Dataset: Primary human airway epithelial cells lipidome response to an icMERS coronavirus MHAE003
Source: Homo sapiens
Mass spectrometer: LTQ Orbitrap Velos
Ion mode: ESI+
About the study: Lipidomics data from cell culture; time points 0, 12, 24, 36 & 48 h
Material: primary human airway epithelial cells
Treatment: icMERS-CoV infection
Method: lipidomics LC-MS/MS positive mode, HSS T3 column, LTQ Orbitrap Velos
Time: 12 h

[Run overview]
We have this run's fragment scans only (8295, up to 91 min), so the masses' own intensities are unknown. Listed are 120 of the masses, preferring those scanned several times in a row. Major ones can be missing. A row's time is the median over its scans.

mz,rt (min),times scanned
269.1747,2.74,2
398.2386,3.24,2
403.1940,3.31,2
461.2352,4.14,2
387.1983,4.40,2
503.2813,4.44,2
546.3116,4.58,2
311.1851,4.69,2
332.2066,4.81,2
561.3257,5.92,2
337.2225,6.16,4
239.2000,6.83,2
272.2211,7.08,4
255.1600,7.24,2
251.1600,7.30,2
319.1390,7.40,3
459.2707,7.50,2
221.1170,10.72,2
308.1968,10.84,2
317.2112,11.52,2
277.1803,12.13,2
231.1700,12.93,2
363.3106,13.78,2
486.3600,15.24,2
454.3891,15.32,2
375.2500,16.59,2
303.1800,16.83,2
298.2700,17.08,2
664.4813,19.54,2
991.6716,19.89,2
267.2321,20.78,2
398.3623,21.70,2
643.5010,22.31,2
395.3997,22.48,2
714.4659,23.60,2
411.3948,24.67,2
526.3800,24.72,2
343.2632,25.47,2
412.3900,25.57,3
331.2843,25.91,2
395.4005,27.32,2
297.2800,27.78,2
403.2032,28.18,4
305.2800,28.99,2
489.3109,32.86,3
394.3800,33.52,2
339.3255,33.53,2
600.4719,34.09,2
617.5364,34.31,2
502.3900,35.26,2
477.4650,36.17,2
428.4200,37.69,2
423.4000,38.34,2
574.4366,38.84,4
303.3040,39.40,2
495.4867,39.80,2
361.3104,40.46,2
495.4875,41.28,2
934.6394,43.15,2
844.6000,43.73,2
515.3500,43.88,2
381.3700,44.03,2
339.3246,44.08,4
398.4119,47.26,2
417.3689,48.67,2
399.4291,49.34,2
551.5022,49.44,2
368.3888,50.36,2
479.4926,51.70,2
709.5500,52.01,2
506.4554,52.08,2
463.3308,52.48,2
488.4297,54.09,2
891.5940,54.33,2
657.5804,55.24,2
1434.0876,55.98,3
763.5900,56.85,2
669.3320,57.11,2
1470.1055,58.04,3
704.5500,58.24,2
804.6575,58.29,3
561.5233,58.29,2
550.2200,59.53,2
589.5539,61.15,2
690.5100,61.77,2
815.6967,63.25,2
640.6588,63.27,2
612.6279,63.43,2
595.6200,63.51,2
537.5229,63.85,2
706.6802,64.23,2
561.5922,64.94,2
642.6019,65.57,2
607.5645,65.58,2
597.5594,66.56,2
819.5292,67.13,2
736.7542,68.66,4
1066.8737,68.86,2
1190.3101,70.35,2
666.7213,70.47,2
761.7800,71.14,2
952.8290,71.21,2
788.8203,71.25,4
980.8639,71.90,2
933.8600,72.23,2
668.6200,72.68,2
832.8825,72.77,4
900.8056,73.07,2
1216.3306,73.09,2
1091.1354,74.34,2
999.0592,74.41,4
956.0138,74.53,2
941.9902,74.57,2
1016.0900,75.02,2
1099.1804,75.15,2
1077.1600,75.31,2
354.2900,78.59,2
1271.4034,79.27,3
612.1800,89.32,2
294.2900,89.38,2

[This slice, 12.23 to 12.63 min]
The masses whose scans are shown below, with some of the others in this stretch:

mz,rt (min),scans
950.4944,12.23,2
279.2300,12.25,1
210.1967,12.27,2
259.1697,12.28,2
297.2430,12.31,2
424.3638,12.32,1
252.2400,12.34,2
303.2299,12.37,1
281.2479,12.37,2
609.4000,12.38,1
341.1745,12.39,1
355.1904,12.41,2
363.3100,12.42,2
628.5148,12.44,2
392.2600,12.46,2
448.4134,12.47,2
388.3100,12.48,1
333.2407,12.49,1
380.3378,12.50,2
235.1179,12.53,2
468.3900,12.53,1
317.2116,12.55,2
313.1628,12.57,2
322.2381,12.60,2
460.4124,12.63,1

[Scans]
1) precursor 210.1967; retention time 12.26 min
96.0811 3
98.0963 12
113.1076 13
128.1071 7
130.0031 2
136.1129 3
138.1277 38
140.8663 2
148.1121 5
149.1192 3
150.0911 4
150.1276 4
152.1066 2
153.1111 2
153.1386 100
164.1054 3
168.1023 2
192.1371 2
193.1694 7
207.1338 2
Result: Likely formula C12H23N3 ([M+H]+, ion C12H24N3+).
Fragment ions:
  193.1694 C12H21N2+ (loss of NH3)
  153.1386 C9H17N2+ (loss of C3H7N)
  150.1276 C10H16N+ (loss of C2H8N2)
  138.1277 C9H16N+ (loss of C3H8N2)
  113.1076 C6H13N2+ (loss of C6H11N)
  98.0963 C6H12N+

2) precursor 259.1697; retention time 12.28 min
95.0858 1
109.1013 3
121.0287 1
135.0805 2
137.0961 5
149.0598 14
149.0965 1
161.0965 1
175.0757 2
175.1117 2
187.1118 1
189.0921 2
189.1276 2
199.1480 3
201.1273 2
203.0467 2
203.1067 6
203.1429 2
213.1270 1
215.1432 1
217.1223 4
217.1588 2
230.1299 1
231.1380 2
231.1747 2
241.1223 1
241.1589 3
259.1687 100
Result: Ion formula probably C17H23O2+. This ion alone may not settle the call.
Fragment ions:
  259.1687 C17H23O2+ (precursor)
  241.1589 C17H21O+ (loss of H2O)
  231.1747 C16H23O+ (loss of CO)
  231.1380 C15H19O2+ (loss of C2H4)
  217.1588 C15H21O+ (loss of C2H2O)
  217.1223 C14H17O2+ (loss of C3H6)
  215.1432 C15H19O+ (loss of C2H4O)
  213.1270 C15H17O+ (loss of C2H6O)
  203.1429 C14H19O+ (loss of C3H4O)
  203.1067 C13H15O2+ (loss of C4H8)
  201.1273 C14H17O+ (loss of C3H6O)
  199.1480 C15H19+ (loss of C2H4O2)
  189.1276 C13H17O+ (loss of C4H6O)
  189.0921 C12H13O2+ (loss of C5H10)
  187.1118 C13H15O+ (loss of C4H8O)
  175.1117 C12H15O+ (loss of C5H8O)
  175.0757 C11H11O2+ (loss of C6H12)
  161.0965 C11H13O+ (loss of C6H10O)
  149.0965 C10H13O+
  149.0598 C9H9O2+
  137.0961 C9H13O+
  135.0805 C9H11O+
  121.0287 C7H5O2+
  109.1013 C8H13+
  95.0858 C7H11+

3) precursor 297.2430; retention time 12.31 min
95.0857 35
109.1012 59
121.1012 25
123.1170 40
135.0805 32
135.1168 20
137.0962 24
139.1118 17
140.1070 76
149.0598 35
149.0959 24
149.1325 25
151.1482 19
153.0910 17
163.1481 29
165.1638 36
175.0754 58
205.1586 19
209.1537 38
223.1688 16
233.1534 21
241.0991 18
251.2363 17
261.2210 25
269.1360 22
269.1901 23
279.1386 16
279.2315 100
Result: Likely formula C18H32O3 ([M+H]+, ion C18H33O3+).
Fragment ions:
  279.2315 C18H31O2+ (loss of H2O)
  261.2210 C18H29O+ (loss of 2 H2O)
  251.2363 C17H31O+ (loss of CH2O2)
  223.1688 C14H23O2+ (loss of C4H10O)
  209.1537 C13H21O2+ (loss of C5H12O)
  165.1638 C12H21+
  163.1481 C12H19+
  153.0910 C9H13O2+
  151.1482 C11H19+
  149.1325 C11H17+
  149.0959 C10H13O+
  139.1118 C9H15O+
  137.0962 C9H13O+
  135.1168 C10H15+
  135.0805 C9H11O+
  123.1170 C9H15+
  121.1012 C9H13+
  109.1012 C8H13+
  95.0857 C7H11+

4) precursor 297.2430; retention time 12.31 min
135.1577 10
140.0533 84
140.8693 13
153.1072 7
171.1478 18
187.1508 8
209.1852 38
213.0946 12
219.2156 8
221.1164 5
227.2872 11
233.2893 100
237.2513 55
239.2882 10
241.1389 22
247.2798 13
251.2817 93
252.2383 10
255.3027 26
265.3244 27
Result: Ion formula C18H33O3+; adduct and structure open. This scan alone may not settle the call. Much of the strong signal is not assigned to this ion.

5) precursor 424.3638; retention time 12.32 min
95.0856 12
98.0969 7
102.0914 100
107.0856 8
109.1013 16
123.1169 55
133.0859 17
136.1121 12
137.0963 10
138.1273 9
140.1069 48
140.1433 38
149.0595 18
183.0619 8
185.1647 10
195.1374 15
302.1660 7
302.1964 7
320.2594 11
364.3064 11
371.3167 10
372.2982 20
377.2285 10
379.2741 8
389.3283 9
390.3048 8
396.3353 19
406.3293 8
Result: Losses from the precursor: C2H4 to 396.3353. Low-mass fragments fit 140.1433 C9H18N+, 138.1273 C9H16N+, 136.1121 C9H14N+, 123.1169 C9H15+, 109.1013 C8H13+, 107.0856 C8H11+, 98.0969 C6H12N+, 95.0856 C7H11+.

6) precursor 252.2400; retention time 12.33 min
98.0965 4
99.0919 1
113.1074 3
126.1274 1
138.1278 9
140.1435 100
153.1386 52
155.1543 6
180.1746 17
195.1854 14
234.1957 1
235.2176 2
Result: Likely formula C15H29N3 ([M+H]+, ion C15H30N3+).
Fragment ions:
  195.1854 C12H23N2+ (loss of C3H7N)
  180.1746 C12H22N+ (loss of C3H8N2)
  155.1543 C9H19N2+ (loss of C6H11N)
  153.1386 C9H17N2+ (loss of C6H13N)
  140.1435 C9H18N+
  138.1278 C9H16N+
  98.0965 C6H12N+

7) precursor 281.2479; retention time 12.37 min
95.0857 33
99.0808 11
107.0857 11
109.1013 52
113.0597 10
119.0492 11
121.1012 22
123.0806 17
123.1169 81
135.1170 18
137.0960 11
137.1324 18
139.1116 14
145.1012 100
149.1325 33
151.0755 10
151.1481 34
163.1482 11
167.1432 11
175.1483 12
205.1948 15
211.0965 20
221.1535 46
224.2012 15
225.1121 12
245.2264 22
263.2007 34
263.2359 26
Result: Ion formula C18H33O2+; adduct and structure open.
Fragment ions:
  263.2359 C18H31O+ (loss of H2O)
  245.2264 C18H29+ (loss of 2 H2O)
  205.1948 C15H25+ (loss of C3H8O2)
  167.1432 C11H19O+
  163.1482 C12H19+
  151.1481 C11H19+
  149.1325 C11H17+
  145.1012 C11H13+
  139.1116 C9H15O+
  137.1324 C10H17+
  137.0960 C9H13O+
  135.1170 C10H15+
  123.1169 C9H15+
  123.0806 C8H11O+
  121.1012 C9H13+
  113.0597 C6H9O2+
  109.1013 C8H13+
  107.0857 C8H11+
  99.0808 C6H11O+
  95.0857 C7H11+

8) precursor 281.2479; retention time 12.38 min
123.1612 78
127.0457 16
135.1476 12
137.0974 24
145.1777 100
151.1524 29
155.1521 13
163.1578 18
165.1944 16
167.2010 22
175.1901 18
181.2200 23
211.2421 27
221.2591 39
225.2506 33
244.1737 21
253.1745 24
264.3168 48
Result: Ion formula C18H33O2+; adduct and structure open. This scan alone may not settle the call. Much of the strong signal is not assigned to this ion.

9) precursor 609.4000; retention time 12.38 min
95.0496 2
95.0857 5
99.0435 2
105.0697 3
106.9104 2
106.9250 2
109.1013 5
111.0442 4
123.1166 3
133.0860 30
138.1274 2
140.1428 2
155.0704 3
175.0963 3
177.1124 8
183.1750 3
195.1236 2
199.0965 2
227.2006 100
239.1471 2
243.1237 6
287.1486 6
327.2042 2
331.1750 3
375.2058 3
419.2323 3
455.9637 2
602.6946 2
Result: Tentative formulas, best first: C34H57O9+, score 0.43.

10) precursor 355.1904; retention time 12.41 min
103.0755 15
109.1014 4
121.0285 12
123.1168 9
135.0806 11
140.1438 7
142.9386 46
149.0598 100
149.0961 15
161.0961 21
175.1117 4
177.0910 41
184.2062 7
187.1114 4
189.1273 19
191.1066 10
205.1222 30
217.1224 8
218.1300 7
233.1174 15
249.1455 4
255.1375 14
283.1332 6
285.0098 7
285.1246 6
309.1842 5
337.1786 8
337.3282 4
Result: Tentatively 1,6-bis(4-ethoxyphenyl)hexane-1,6-dione, CCOc1ccc(C(=O)CCCCC(=O)c2ccc(OCC)cc2)cc1 or a related isomer (C22H26O4, [M+H]+).
Fragment ions:
  337.1786 C22H25O3+ (loss of H2O)
  309.1842 C21H25O2+ (loss of CH2O2)
  283.1332 C18H19O3+ (loss of C4H8O)
  255.1375 C17H19O2+
  233.1174 C14H17O3+
  217.1224 C14H17O2+
  205.1222 C13H17O2+
  191.1066 C12H15O2+
  189.1273 C13H17O+
  187.1114 C13H15O+
  177.0910 C11H13O2+
  175.1117 C12H15O+
  161.0961 C11H13O+
  149.0961 C10H13O+
  149.0598 C9H9O2+
  135.0806 C9H11O+
  123.1168 C9H15+
  121.0285 C7H5O2+
  103.0755 C5H11O2+
Candidates for C22H26O4 [M+H]+, with the chance of each:
  1,6-bis(4-ethoxyphenyl)hexane-1,6-dione, CCOc1ccc(C(=O)CCCCC(=O)c2ccc(OCC)cc2)cc1 (0.42)
  5,5-bis(4-methoxy-3-methylphenyl)-3,4-dimethyloxolan-2-one, COc1ccc(C2(c3ccc(OC)c(C)c3)OC(=O)C(C)C2C)cc1C (0.04)
  other (0.54)

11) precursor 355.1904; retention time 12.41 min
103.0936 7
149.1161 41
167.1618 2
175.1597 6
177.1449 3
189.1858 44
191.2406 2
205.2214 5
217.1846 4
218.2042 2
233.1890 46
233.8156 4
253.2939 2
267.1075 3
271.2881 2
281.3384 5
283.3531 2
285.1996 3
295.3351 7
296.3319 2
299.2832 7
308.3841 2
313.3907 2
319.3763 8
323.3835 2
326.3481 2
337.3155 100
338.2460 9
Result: Ion formula C22H27O4+; adduct and structure open. This scan alone may not settle the call.

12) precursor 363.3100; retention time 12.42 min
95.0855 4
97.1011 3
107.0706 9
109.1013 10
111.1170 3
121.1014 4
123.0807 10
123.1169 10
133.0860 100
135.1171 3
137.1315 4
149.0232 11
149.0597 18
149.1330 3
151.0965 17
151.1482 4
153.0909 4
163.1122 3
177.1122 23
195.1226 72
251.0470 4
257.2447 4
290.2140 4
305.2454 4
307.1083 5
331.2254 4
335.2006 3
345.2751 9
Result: Formula C20H42O5, ion [M+H]+. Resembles 3,6,9,12-Tetraoxatetracosan-1-ol (CCCCCCCCCCCCOCCOCCOCCOCCO) but not peak for peak; possibly an isomer. Chain, branch and double-bond positions are not determined.
Fragment ions:
  195.1226 C8H19O5+
  151.0965 C6H15O4+

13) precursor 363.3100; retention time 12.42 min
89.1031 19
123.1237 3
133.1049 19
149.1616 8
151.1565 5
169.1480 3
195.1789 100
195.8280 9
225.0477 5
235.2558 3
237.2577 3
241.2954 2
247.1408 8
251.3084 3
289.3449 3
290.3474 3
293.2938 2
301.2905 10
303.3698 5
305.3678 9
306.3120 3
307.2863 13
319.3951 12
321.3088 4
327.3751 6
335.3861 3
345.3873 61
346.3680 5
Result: Ion formula C20H43O5+; adduct and structure open. This scan alone may not settle the call. Much of the strong signal is not assigned to this ion.

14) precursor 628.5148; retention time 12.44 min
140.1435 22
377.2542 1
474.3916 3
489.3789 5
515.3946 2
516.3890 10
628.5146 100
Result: Reads as inorganic or metal-containing ion. This scan alone may not settle the call.

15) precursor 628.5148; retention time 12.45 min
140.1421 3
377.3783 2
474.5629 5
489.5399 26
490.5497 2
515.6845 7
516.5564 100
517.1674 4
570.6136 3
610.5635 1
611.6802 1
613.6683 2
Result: Reads as inorganic or metal-containing ion. This scan alone may not settle the call.

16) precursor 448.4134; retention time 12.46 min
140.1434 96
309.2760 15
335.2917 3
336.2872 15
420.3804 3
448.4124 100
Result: Tentative formulas, best first: C29H54NO2+, score 0.18. Low-mass fragments fit 140.1434 C9H18N+.

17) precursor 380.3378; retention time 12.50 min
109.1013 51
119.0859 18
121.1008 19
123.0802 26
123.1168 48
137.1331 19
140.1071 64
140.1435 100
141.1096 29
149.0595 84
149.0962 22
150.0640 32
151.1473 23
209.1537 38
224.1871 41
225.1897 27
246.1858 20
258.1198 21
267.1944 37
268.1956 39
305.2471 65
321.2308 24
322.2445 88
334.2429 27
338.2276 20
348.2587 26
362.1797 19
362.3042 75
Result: Low-mass fragments fit 140.1435 C9H18N+, 137.1331 C10H17+, 123.1168 C9H15+, 121.1008 C9H13+, 119.0859 C9H11+, 109.1013 C8H13+.

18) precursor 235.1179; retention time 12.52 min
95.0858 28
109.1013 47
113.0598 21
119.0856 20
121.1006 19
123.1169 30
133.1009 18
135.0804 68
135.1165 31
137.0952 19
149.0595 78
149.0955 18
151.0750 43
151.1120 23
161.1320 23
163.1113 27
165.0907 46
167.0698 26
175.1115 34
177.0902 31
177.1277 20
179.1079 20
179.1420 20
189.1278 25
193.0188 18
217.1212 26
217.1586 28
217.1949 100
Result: Low-mass fragments fit 161.1320 C12H17+, 95.0858 C7H11+.

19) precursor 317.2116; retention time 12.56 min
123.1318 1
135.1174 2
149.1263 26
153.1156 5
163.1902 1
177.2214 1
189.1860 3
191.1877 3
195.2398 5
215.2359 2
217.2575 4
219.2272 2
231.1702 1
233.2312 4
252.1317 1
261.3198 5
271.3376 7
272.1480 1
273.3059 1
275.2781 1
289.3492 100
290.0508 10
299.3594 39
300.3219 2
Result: Ion formula C20H29O3+; adduct and structure open. This scan alone may not settle the call. Much of the strong signal is not assigned to this ion.

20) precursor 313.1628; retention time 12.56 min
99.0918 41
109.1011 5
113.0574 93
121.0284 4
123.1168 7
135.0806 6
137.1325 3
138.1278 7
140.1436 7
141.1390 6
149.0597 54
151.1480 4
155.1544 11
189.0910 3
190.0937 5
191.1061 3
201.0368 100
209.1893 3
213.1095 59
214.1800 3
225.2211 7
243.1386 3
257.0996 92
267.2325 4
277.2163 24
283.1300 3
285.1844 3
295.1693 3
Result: Likely formula C14H26O6 ([M+Na]+, ion C14H26NaO6+).
Fragment ions:
  257.0996 C10H18NaO6+ (loss of C4H8)
  213.1095 C9H18NaO4+
  201.0368 C6H10NaO6+
  149.0597 C9H9O2+
  135.0806 C9H11O+
  123.1168 C9H15+
  113.0574 C4H10NaO2+
  109.1011 C8H13+
Candidates for C14H26O6 [M+Na]+, with the chance of each:
  CC(C)(C)OC(=O)OCCCCOC(=O)OC(C)(C)C (in silico) (0.14)
  other (0.86)

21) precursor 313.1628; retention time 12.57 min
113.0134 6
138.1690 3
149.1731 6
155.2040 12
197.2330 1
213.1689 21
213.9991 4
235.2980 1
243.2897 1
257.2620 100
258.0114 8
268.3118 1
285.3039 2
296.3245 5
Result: Ion formula probably C14H26NaO6+. This scan alone may not settle the call. Much of the strong signal is not assigned to this ion.

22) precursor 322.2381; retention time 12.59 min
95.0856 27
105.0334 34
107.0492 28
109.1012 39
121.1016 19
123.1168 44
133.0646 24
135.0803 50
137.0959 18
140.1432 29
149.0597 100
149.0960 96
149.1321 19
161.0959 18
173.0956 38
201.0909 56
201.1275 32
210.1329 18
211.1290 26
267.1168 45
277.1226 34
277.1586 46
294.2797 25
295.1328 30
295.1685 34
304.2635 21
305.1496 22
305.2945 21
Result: Tentative formulas, best first: C19H32NO3+, score 0.18. Low-mass fragments fit 149.1321 C11H17+, 140.1432 C9H18N+, 123.1168 C9H15+, 121.1016 C9H13+, 109.1012 C8H13+, 95.0856 C7H11+.

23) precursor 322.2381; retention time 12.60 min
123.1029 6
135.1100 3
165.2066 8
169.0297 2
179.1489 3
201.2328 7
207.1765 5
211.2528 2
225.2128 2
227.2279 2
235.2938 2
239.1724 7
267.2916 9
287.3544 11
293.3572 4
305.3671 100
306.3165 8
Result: Ion formula probably C19H32NO3+. This scan alone may not settle the call. Much of the strong signal is not assigned to this ion.

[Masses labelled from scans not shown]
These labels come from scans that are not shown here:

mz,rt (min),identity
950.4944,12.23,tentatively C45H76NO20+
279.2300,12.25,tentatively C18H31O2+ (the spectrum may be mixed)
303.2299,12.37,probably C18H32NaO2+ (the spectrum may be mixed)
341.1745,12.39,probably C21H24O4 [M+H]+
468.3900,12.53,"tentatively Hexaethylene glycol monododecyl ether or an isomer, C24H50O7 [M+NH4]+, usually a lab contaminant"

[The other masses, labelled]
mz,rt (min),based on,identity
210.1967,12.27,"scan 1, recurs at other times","probably C12H23N3 [M+H]+ (perhaps background, or a peak's tail)"
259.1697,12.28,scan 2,tentatively C17H23O2+
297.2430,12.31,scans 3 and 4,probably C18H32O3 [M+H]+
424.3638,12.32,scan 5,unknown
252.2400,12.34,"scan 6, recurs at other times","probably C15H29N3 [M+H]+ (perhaps background, or a peak's tail)"
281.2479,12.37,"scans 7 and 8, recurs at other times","C18H33O2+ (perhaps background, or a peak's tail)"
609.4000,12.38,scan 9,unknown
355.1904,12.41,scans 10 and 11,"tentatively 1,6-bis(4-ethoxyphenyl)hexane-1,6-dione or an isomer, C22H26O4 [M+H]+"
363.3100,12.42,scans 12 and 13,"tentatively 3,6,9,12-Tetraoxatetracosan-1-ol or an isomer, C20H42O5 [M+H]+, usually a lab contaminant"
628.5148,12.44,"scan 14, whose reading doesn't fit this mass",unknown
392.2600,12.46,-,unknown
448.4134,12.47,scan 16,unknown
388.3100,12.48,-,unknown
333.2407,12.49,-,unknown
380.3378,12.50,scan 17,unknown
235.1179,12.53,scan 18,unknown
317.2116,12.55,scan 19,probably C20H29O3+ (the spectrum may be mixed)
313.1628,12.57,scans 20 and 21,probably C14H26O6 [M+Na]+
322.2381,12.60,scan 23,tentatively C19H32NO3+ (the spectrum may be mixed)
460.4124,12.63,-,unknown